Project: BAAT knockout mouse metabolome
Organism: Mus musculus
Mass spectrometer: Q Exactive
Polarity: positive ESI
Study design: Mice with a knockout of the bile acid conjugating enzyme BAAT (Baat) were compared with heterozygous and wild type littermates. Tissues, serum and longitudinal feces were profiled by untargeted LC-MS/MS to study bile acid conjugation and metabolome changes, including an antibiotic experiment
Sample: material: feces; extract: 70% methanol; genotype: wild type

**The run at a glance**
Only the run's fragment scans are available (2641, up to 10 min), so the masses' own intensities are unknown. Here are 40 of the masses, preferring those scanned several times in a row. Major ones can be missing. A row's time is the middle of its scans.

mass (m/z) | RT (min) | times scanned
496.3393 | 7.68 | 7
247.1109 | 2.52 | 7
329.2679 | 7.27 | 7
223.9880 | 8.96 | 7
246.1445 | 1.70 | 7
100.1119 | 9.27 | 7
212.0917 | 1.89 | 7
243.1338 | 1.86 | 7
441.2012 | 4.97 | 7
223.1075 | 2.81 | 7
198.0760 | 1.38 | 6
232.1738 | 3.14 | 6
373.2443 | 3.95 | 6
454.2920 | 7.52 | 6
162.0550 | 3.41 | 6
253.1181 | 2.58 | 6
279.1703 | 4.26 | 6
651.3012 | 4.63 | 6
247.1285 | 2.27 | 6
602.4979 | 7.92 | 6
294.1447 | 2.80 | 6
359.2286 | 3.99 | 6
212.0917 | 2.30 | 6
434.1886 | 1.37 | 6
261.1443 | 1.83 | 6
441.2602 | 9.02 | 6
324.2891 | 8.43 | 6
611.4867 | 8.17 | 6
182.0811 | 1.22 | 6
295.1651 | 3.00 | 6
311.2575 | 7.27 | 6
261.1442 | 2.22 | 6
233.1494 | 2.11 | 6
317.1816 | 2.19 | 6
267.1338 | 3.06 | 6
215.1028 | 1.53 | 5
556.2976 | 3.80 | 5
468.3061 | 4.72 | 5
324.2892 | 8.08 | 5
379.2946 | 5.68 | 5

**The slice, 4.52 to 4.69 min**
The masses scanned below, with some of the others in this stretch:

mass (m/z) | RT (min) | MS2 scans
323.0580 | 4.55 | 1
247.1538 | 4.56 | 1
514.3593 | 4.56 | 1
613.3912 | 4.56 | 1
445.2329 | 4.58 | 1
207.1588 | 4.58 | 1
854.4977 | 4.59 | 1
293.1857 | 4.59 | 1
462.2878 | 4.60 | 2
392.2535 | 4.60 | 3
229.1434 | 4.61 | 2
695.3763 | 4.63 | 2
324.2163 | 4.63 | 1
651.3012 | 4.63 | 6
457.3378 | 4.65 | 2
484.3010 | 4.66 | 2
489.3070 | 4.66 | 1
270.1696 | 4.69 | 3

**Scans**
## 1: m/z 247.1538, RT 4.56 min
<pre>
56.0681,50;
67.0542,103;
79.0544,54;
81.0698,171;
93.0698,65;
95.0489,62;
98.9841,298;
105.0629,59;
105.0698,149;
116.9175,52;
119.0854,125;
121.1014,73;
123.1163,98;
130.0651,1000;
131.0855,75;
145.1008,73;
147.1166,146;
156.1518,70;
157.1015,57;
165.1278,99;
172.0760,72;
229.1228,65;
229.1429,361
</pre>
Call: Best ion formula, uncertain: C12H23O5+. Much of the strong signal is not assigned to this ion.

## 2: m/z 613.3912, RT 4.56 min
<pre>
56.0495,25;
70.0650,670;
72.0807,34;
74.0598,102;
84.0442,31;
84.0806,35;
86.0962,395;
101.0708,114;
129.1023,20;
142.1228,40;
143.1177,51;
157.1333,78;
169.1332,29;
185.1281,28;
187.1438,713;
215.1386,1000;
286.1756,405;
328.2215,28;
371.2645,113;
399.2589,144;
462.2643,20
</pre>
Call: Tentatively CCC(C)C(NC(=O)C(N)C(C)O)C(=O)NC(CC(C)C)C(=O)NC(C)C(=O)N1CCCC1C(=O)NC(C(=O)O)C(C)C or a related isomer (C29H52N6O8, [M+H]+). Confidence 0.52.

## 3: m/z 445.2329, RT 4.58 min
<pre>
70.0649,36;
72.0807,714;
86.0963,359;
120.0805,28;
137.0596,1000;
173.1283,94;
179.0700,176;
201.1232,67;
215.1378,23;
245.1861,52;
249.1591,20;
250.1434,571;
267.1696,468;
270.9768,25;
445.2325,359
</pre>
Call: [M+H]+ of C24H32N2O6; best candidate, uncertain: JBIR-94, COc1cc(CCC(=O)NCCCCNC(=O)CCc2ccc(O)c(OC)c2)ccc1O. Confidence 0.67. Likely class: Phenols.
Structure candidates for C24H32N2O6 [M+H]+, most likely first:
- JBIR-94, COc1cc(CCC(=O)NCCCCNC(=O)CCc2ccc(O)c(OC)c2)ccc1O, p=67%
- other, p=33%

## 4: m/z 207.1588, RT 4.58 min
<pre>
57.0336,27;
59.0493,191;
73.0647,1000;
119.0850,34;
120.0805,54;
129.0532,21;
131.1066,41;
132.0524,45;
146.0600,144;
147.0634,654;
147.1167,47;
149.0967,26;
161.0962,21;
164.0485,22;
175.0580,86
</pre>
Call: Likely formula C10H22O4 ([M+H]+, ion C10H23O4+). Confidence 0.93. Likely class: Organooxygen compounds. A better scan would help confirm this.
Structure candidates for C10H22O4 [M+H]+, most likely first:
- COCC(C)OCC(C)OCC(C)O, p=39%
- 2-[2-(2-methoxypropoxy)propoxy]propan-1-ol, COC(C)COC(C)COC(C)CO, p=4%
- other, p=57%

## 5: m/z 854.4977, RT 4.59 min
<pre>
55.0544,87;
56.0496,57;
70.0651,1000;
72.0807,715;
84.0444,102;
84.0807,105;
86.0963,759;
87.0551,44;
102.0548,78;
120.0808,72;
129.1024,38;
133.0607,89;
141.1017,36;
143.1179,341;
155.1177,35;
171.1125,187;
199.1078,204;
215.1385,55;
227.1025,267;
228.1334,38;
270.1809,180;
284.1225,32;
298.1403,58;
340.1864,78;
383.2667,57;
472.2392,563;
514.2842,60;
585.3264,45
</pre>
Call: Likely formula C39H67N9O12 ([M+H]+, ion C39H68N9O12+). Confidence 0.76. Likely class: Carboxylic acids and derivatives.

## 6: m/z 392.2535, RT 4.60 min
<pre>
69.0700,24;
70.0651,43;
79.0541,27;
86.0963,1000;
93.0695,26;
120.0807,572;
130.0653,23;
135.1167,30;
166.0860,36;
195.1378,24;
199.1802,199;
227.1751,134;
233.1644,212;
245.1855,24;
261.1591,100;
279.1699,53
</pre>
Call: Tentatively Phe-Leu-Ile, CCC(C)C(NC(=O)C(CC(C)C)NC(=O)C(N)Cc1ccccc1)C(=O)O or a related isomer (C21H33N3O4, [M+H]+). Confidence 0.52. Likely class: Polypeptides.

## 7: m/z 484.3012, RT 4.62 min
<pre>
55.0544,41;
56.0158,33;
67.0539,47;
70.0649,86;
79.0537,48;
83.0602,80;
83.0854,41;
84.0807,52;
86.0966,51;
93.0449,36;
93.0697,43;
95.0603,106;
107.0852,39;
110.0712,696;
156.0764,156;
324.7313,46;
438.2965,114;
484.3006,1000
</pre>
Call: Likely formula C24H41N3O7 ([M+H]+, ion C24H42N3O7+). A better scan would help confirm this. Confidence 0.77.

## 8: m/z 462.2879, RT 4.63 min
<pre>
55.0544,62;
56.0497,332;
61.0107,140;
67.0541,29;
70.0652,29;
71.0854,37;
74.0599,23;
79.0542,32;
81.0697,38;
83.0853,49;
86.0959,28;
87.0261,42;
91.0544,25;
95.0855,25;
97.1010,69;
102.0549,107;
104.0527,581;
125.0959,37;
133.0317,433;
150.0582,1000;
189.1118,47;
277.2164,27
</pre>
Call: Best ion formula, uncertain: C23H44NO6S+. Confidence 0.72.

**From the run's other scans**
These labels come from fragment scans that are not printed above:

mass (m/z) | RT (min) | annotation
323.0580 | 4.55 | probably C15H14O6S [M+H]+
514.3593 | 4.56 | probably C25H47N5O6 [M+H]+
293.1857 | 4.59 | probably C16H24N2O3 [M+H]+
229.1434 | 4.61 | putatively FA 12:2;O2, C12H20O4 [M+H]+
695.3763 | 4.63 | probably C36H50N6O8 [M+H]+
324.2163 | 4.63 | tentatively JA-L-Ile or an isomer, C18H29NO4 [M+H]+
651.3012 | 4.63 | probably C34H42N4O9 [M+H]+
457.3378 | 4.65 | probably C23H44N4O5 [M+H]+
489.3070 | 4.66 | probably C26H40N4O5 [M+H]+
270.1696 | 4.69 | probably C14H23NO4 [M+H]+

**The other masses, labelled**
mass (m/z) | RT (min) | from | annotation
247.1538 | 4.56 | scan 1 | tentatively C12H23O5+ (the spectrum may be mixed)
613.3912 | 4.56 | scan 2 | tentatively CCC(C)C(NC(=O)C(N)C(C)O)C(=O)NC(CC(C)C)C(=O)NC(C)C(=O)N1CCCC1C(=O)NC(C(=O)O)C(C)C or an isomer, C29H52N6O8 [M+H]+
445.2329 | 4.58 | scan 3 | tentatively JBIR-94, C24H32N2O6 [M+H]+
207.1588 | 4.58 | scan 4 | probably C10H22O4 [M+H]+
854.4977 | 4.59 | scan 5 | probably C39H67N9O12 [M+H]+
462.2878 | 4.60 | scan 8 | tentatively C23H44NO6S+
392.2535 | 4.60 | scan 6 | tentatively Phe-Leu-Ile or an isomer, C21H33N3O4 [M+H]+
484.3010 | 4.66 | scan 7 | probably C24H41N3O7 [M+H]+